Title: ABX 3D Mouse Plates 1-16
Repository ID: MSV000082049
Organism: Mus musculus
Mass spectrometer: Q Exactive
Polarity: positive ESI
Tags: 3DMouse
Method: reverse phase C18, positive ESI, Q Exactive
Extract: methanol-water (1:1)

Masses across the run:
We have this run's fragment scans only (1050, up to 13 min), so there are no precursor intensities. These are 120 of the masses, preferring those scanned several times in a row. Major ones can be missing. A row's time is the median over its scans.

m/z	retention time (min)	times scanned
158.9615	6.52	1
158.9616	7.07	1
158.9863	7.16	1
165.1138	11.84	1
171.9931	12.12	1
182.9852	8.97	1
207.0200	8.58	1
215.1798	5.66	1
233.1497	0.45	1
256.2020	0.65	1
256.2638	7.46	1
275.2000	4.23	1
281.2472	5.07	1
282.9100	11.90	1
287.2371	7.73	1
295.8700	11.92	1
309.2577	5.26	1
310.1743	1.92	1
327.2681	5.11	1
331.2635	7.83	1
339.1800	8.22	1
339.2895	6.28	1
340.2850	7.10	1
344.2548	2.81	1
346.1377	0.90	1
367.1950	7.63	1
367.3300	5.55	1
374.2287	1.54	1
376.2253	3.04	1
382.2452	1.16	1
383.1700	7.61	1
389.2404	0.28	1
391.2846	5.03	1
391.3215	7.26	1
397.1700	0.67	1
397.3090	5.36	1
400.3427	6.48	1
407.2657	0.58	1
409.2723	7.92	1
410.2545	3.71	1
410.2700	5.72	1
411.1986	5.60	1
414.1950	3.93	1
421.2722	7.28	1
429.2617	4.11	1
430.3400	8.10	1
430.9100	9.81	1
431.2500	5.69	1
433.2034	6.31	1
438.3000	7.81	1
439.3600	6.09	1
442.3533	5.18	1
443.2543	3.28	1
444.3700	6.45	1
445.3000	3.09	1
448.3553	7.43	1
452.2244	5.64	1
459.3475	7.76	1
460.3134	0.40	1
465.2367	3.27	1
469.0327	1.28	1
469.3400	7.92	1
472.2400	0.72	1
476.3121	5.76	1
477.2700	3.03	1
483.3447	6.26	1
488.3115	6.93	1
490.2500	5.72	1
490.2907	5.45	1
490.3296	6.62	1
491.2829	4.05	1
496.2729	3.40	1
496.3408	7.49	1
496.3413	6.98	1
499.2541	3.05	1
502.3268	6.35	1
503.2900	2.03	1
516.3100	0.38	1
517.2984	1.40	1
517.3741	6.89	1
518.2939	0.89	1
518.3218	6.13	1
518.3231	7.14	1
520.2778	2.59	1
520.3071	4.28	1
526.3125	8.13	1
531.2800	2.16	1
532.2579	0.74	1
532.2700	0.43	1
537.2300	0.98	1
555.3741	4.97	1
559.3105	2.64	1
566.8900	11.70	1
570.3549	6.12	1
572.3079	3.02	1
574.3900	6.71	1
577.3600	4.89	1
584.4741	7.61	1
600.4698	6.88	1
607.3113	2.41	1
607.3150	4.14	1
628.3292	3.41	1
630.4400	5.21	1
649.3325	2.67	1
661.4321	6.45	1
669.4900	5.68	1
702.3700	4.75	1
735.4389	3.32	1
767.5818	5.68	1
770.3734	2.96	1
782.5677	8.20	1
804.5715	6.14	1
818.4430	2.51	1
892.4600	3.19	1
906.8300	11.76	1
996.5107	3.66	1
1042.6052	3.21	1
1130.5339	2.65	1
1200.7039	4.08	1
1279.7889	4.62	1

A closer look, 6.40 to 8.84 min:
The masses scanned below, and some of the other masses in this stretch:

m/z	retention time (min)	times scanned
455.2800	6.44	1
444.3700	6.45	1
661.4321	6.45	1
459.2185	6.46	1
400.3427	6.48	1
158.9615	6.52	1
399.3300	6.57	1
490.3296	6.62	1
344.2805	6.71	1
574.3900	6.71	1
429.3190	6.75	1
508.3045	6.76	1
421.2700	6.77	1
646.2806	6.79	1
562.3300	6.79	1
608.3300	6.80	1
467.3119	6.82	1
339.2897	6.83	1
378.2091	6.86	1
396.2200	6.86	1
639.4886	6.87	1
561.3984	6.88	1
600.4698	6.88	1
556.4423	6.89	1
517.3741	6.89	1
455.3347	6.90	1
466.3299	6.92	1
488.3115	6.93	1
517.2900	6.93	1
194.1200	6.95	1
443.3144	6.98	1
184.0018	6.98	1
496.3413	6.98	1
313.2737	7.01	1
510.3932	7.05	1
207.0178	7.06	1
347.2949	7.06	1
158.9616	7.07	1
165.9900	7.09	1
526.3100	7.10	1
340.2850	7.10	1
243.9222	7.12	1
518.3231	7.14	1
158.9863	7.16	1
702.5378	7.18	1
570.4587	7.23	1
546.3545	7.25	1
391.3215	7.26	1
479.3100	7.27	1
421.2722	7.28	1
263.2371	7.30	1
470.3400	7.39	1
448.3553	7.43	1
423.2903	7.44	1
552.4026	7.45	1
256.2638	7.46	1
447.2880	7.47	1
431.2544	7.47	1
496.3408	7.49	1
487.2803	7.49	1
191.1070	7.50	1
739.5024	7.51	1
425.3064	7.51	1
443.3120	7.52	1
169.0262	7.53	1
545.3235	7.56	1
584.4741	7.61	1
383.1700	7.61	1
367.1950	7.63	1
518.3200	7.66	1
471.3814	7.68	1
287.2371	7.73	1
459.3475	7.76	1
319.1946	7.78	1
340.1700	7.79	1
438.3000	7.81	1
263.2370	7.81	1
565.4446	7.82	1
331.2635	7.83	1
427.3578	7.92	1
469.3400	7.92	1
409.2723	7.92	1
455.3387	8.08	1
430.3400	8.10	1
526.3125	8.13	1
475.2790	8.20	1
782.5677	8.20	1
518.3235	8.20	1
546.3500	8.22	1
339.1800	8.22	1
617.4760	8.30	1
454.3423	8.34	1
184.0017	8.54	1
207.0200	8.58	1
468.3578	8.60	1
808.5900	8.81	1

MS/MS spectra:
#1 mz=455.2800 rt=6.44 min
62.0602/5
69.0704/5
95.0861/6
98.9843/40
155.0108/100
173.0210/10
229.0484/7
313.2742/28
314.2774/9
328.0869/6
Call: Ion C21H44O8P+, likely [M+H]+ of C21H43O8P; structure open. Class: Glycerophospholipids.
Annotated peaks:
  313.2742 = C19H37O3+
  229.0484 = C6H14O7P+
  173.0210 = C3H10O6P+
  155.0108 = C3H8O5P+
  98.9843 = H4O4P+
  95.0861 = C7H11+
  69.0704 = C5H9+

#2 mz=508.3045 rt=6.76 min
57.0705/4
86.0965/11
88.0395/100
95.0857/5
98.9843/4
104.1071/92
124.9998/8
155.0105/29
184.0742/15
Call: Ion formula probably C24H47NO8P+.
Annotated peaks:
  184.0742 = C5H15NO4P+
  155.0105 = C3H8O5P+
  124.9998 = C2H6O4P+
  104.1071 = C5H14NO+
  98.9843 = H4O4P+
  95.0857 = C7H11+
  88.0395 = C3H6NO2+
  86.0965 = C5H12N+
  57.0705 = C4H9+

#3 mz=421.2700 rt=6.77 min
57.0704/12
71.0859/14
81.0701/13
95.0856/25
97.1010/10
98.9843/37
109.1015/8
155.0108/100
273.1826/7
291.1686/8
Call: Ion formula probably C21H42O6P+.
Annotated peaks:
  155.0108 = C3H8O5P+
  109.1015 = C8H13+
  98.9843 = H4O4P+
  97.1010 = C7H13+
  95.0856 = C7H11+
  81.0701 = C6H9+
  71.0859 = C5H11+
  57.0704 = C4H9+
Possible structures for C21H41O6P [M+H]+ (probability):
  CPA(18:0/0:0), CCCCCCCCCCCCCCCCCC(=O)OCC1COP(=O)(O)O1 0.41
  other 0.59

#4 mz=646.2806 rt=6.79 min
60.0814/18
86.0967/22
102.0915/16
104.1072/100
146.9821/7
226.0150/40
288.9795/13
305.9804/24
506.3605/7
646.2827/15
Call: Small ions: 104.1072 C5H14NO+, 86.0967 C5H12N+, 60.0814 C3H10N+. Possible markers: 104.1072 (choline), 86.0967 (leucine or isoleucine immonium). No formula scored well. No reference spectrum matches.

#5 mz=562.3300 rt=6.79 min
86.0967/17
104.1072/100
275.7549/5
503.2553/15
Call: A weak lead: LPC 18:0, C26H54NO7P, [M+K]+.
Annotated peaks:
  503.2553 = C23H45KO7P+
  104.1072 = C5H14NO+
  86.0967 = C5H12N+

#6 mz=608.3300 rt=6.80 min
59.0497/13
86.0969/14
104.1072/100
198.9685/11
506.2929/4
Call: Small ions: 104.1072 C5H14NO+, 86.0969 C5H12N+, 59.0497 C3H7O+. Possible markers: 104.1072 (choline). Tentative formulas, best first: C29H54NO8S2+, score 0.32. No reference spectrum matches.

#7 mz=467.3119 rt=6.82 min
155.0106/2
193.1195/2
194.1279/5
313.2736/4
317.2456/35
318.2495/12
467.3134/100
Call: Ion formula probably C28H44NaO4+. A better scan would help confirm this.
Annotated peaks:
  467.3134 = precursor
  317.2456 = C19H34NaO2+
  313.2736 = C19H37O3+
  193.1195 = C10H18NaO2+

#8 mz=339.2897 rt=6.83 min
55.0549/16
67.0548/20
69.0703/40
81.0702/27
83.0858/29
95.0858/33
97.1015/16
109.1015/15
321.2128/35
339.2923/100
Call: Small ions: 109.1015 C8H13+, 97.1015 C7H13+, 95.0858 C7H11+, 83.0858 C6H11+, 81.0702 C6H9+, 69.0703 C5H9+, 67.0548 C5H7+, 55.0549 C4H7+. No formula scored well. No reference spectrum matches.

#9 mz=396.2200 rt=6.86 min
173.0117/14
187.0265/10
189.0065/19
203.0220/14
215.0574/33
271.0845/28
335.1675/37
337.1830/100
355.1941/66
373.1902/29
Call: Tentative formulas, best first: C21H34NO4S+, score 0.25. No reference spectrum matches.

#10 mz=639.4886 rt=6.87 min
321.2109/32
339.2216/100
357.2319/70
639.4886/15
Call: Tentative formulas, best first: C43H63N2O2+, score 0.24. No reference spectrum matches.

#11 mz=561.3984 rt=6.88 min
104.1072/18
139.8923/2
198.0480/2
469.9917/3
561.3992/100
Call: Ion formula probably C28H58NaO9+. This ion alone may not settle the call.

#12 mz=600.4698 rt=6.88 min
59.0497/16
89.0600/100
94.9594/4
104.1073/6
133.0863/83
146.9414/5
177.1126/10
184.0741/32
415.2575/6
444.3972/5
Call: Small ions: 133.0863 C6H13O3+, 104.1073 C5H14NO+, 89.0600 C4H9O2+, 59.0497 C3H7O+. Possible markers: 133.0863 (polyethylene glycol unit), 89.0600 (polyethylene glycol unit). No formula scored well. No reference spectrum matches.

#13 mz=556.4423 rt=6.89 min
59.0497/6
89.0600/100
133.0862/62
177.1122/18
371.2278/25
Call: [M+NH4]+ of C28H58O9; probably Octaethylene glycol monododecyl ether, CCCCCCCCCCCCOCCOCCOCCOCCOCCOCCOCCOCCO or a near isomer. Class: Organooxygen compounds.
Annotated peaks:
  371.2278 = C16H35O9+
  177.1122 = C8H17O4+
  133.0862 = C6H13O3+
  89.0600 = C4H9O2+
  59.0497 = C3H7O+

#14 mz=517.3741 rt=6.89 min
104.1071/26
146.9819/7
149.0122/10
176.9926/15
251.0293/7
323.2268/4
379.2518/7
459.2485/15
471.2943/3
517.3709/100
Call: Small ions: 104.1071 C5H14NO+. Possible markers: 104.1071 (choline). No formula scored well. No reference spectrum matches.

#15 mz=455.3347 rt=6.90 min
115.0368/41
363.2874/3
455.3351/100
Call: Ion C24H48NaO6+, likely [M+Na]+ of C24H48O6; structure open.
Annotated peaks:
  455.3351 = precursor
  363.2874 = C21H40NaO3+
  115.0368 = C3H8NaO3+

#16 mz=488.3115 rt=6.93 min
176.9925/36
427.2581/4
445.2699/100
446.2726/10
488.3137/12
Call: Probably LPE O-18:1, C23H48NO6P, as [M+Na]+.
Annotated peaks:
  488.3137 = precursor
  445.2699 = C21H43NaO6P+
  427.2581 = C21H41NaO5P+
  176.9925 = C3H7NaO5P+

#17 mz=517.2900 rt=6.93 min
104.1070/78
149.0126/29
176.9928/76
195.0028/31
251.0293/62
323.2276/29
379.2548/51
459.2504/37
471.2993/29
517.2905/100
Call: Small ions: 104.1070 C5H14NO+. Possible markers: 104.1070 (choline). No formula scored well. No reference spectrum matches.

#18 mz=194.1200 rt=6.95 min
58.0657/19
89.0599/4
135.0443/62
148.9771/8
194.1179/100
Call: Ion C11H16NO2+, likely [M+H]+ of C11H15NO2; structure open.
Annotated peaks:
  194.1179 = precursor
  135.0443 = C8H7O2+
  58.0657 = C3H8N+
Possible structures for C11H15NO2 [M+H]+ (probability):
  Butyl 4-aminobenzoate, CCCCOC(=O)c1ccc(N)cc1 0.35
  pentyl pyridine-4-carboxylate, CCCCCOC(=O)c1ccncc1 0.04
  other 0.61

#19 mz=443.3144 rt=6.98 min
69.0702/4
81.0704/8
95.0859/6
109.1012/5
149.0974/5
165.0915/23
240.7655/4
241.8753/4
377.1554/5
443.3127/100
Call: Small ions: 109.1012 C8H13+, 95.0859 C7H11+, 81.0704 C6H9+, 69.0702 C5H9+. No formula scored well. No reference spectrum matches.

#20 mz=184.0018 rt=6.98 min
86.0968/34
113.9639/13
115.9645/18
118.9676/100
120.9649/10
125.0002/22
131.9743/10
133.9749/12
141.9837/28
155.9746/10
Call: Likely inorganic or metal-containing ion.

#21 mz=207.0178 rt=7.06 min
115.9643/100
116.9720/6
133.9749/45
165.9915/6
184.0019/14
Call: Likely inorganic or metal-containing ion. A better scan would help confirm this.

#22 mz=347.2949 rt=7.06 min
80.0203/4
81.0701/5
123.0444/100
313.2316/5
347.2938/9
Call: Ion formula probably C23H39O2+.
Annotated peaks:
  347.2938 = precursor
  123.0444 = C7H7O2+
  81.0701 = C6H9+
Possible structures for C23H38O2 [M+H]+ (probability):
  hexadecyl benzoate, CCCCCCCCCCCCCCCCOC(=O)c1ccccc1 0.10
  4-[(Z)-heptadec-10-enyl]benzene-1,2-diol, CCCCCCC=CCCCCCCCCCc1ccc(O)c(O)c1 0.06
  CCCCCC=CCCCCCCCCCCc1ccc(O)c(O)c1 (in silico) 0.06
  hexadecan-2-yl benzoate, CCCCCCCCCCCCCCC(C)OC(=O)c1ccccc1 0.04
  other 0.74

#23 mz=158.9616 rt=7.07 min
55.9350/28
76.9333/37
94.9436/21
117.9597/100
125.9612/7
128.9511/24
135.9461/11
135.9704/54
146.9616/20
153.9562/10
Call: Likely salt cluster ion.

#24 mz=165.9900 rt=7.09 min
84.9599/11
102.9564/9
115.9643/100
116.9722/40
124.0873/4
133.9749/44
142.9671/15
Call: Likely inorganic or metal-containing ion.

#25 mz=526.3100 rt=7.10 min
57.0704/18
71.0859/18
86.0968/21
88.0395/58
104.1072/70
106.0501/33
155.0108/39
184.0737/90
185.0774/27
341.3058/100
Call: Small ions: 106.0501 C3H8NO3+, 104.1072 C5H14NO+, 88.0395 C3H6NO2+, 86.0968 C5H12N+, 71.0859 C5H11+, 57.0704 C4H9+. Possible markers: 104.1072 (choline). No formula scored well. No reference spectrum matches.

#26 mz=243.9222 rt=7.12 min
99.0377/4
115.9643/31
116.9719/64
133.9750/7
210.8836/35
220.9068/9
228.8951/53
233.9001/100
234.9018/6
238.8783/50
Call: Likely inorganic or metal-containing ion.

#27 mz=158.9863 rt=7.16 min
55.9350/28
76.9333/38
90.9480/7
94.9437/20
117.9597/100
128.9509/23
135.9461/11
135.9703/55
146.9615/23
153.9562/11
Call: Likely inorganic or metal-containing ion.

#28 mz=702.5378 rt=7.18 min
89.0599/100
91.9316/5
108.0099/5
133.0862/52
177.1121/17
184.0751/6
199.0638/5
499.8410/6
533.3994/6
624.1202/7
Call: Ion C35H76NO12+, likely [M+NH4]+ of C35H72O12; structure open. Class: Organooxygen compounds.
Annotated peaks:
  184.0751 = C12H10NO+
  177.1121 = C8H17O4+
  133.0862 = C6H13O3+
  89.0599 = C4H9O2+
Possible structures for C35H72O12 [M+NH4]+ (probability):
  CCCCCCCCCCCCCOCCOCCOCCOCCOCCOCCOCCOCCOCCOCCOCCO 0.46
  CC(C)CCCCCCCCCCOCCOCCOCCOCCOCCOCCOCCOCCOCCOCCOCCO 0.04
  other 0.50

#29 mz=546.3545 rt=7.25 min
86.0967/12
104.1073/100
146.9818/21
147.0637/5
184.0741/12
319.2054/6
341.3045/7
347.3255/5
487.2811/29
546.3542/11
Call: Ion C26H54NNaO7P+, likely [M+Na]+ of C26H54NO7P; structure open. Class: Glycerophospholipids.
Annotated peaks:
  546.3542 = precursor
  487.2811 = C23H45NaO7P+
  341.3045 = C21H41O3+
  319.2054 = C16H32O4P+
  146.9818 = C2H5NaO4P+
  104.1073 = C5H14NO+
  86.0967 = C5H12N+

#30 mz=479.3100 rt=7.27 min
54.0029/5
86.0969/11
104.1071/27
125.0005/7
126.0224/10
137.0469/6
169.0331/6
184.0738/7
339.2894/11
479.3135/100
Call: Small ions: 104.1071 C5H14NO+, 86.0969 C5H12N+. Possible markers: 104.1071 (choline). No formula scored well. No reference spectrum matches.

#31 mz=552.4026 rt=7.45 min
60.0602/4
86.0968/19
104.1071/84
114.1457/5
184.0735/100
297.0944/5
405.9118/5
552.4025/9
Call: Lipid: LPC 20:0 (C28H58NO7P, [M+H]+).
Annotated peaks:
  552.4025 = precursor
  184.0735 = C5H15NO4P+
  104.1071 = C5H14NO+
  86.0968 = C5H12N+

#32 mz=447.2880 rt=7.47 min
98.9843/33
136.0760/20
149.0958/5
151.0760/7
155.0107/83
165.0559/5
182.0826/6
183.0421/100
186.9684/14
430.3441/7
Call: The ion is C28H40NaO3+. This ion alone may not settle the call.
Annotated peaks:
  183.0421 = C10H8NaO2+
  165.0559 = C9H9O3+
  151.0760 = C9H11O2+
  149.0958 = C10H13O+

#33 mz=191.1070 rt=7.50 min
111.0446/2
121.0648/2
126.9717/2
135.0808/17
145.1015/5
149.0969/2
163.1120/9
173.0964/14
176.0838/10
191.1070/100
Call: The ion is C12H15O2+.
Annotated peaks:
  191.1070 = precursor
  176.0838 = C11H12O2+•
  173.0964 = C12H13O+
  163.1120 = C11H15O+
  149.0969 = C10H13O+
  145.1015 = C11H13+
  135.0808 = C9H11O+
  121.0648 = C8H9O+
  111.0446 = C6H7O2+

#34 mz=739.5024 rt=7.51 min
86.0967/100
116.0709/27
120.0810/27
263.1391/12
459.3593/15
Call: Ion C42H67N4O7+, likely [M+H]+ of C42H66N4O7; structure open. Class: Carboxylic acids and derivatives.
Annotated peaks:
  459.3593 = C28H47N2O3+
  263.1391 = C14H19N2O3+
  120.0810 = C8H10N+
  116.0709 = C5H10NO2+
  86.0967 = C5H12N+
Possible structures for C42H66N4O7 [M+H]+ (probability):
  CCCCCC=CCC=CCCCCCCCC(=O)NC(C(=O)NC(C(=O)NC(Cc1ccccc1)C(=O)N1CCCC1C(=O)O)C(C)CC)C(C)O (in silico) 0.18
  other 0.82

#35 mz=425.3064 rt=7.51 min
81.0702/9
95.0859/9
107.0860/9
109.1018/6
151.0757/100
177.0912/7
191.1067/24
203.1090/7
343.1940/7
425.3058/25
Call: The ion is C28H41O3+.
Annotated peaks:
  425.3058 = precursor
  191.1067 = C12H15O2+
  177.0912 = C11H13O2+
  151.0757 = C9H11O2+
  109.1018 = C8H13+
  107.0860 = C8H11+
  95.0859 = C7H11+
  81.0702 = C6H9+

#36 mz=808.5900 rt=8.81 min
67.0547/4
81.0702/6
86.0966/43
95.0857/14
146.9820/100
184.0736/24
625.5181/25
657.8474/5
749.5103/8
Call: Ion C43H84N3NaO7P+; neutral C43H84N3O7P, RDBE 4; structure open.
Annotated peaks:
  146.9820 = C2H5NaO4P+
  95.0857 = C7H11+
  86.0966 = C5H12N+
  81.0702 = C6H9+
  67.0547 = C5H7+

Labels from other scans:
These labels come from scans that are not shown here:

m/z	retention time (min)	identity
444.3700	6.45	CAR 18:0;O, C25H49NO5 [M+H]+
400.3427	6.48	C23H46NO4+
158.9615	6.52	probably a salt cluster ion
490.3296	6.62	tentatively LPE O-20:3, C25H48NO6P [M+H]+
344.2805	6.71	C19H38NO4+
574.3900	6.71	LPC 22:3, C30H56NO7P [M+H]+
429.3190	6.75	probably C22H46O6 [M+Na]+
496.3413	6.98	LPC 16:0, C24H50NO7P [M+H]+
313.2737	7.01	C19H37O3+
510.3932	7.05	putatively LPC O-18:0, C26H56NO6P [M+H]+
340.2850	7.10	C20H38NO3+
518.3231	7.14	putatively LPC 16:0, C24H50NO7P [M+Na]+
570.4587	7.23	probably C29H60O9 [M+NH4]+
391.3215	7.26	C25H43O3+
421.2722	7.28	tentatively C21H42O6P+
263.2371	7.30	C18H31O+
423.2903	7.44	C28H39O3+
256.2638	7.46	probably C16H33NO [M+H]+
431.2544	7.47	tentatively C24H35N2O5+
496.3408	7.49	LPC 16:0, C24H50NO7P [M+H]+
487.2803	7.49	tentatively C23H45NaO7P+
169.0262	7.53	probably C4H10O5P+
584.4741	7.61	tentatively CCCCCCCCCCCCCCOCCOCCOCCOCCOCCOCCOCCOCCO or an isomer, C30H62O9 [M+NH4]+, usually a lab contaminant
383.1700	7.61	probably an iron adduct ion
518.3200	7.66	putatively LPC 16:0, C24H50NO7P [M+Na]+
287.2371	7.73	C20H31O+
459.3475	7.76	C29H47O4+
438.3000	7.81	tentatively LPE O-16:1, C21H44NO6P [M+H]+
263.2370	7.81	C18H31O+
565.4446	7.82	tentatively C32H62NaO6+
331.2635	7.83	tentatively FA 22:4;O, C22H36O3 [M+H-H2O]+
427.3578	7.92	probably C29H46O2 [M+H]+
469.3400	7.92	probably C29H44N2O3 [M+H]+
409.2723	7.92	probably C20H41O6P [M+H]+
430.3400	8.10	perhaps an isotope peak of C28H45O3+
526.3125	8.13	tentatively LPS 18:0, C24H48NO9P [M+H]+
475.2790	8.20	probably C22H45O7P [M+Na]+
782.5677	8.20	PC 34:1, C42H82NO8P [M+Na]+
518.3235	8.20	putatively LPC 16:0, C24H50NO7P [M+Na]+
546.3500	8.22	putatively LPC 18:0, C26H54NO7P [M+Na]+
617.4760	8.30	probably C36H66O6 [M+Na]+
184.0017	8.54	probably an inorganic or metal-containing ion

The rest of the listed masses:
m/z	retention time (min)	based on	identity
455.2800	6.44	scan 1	probably C21H43O8P [M+H]+
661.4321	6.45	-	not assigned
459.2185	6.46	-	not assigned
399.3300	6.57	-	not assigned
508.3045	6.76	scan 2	tentatively C24H47NO8P+
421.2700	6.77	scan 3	tentatively C21H42O6P+
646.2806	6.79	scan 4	not assigned
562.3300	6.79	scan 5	tentatively LPC 18:0, C26H54NO7P [M+K]+
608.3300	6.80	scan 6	not assigned
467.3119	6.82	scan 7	tentatively C28H44NaO4+
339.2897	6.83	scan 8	not assigned
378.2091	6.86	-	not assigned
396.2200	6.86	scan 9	not assigned
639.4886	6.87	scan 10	not assigned
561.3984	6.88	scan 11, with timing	probably [M+Na]+ of the molecule that gives 556.4423 (likely Octaethylene glycol monododecyl ether or an isomer), usually a lab contaminant
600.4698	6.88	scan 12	not assigned
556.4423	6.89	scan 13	likely Octaethylene glycol monododecyl ether or an isomer, C28H58O9 [M+NH4]+, usually a lab contaminant
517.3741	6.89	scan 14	not assigned
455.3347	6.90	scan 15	probably C24H48O6 [M+Na]+
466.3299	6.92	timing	probably [M+H]+ of the molecule that gives 488.3115 (likely LPE O-18:1)
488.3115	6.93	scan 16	likely LPE O-18:1, C23H48NO6P [M+Na]+
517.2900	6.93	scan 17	not assigned
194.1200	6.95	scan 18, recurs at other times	probably C11H15NO2 [M+H]+ (perhaps background, or a peak's tail)
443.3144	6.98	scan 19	not assigned
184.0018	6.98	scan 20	probably an inorganic or metal-containing ion
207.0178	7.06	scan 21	probably an inorganic or metal-containing ion
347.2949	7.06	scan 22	tentatively C23H39O2+
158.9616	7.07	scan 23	probably a salt cluster ion
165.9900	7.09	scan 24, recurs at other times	probably an inorganic or metal-containing ion (perhaps background, or a peak's tail)
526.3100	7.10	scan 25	not assigned
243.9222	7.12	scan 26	probably an inorganic or metal-containing ion
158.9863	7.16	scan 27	probably an inorganic or metal-containing ion
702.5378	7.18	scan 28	probably C35H72O12 [M+NH4]+
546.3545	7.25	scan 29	probably C26H54NO7P [M+Na]+
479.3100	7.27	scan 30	not assigned
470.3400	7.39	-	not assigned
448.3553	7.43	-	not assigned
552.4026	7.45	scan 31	LPC 20:0, C28H58NO7P [M+H]+
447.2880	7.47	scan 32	probably C28H40NaO3+
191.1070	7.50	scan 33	C12H15O2+
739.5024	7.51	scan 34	probably C42H66N4O7 [M+H]+
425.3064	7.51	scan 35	C28H41O3+
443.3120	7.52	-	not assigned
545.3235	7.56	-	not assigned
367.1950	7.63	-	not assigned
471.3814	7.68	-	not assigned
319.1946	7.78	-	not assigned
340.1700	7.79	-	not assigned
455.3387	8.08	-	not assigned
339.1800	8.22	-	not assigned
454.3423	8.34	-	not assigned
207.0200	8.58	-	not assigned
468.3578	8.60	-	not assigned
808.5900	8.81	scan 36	C43H84N3NaO7P+

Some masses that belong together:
- At 6.89 min, 2 masses probably come from one molecule, likely Octaethylene glycol monododecyl ether or an isomer (C28H58O9), usually a lab contaminant: 556.4423 [M+NH4]+ and 561.3984 [M+Na]+.
- At 6.93 min, 2 masses probably come from one molecule, likely LPE O-18:1 (C23H48NO6P): 488.3115 [M+Na]+ and 466.3299 [M+H]+.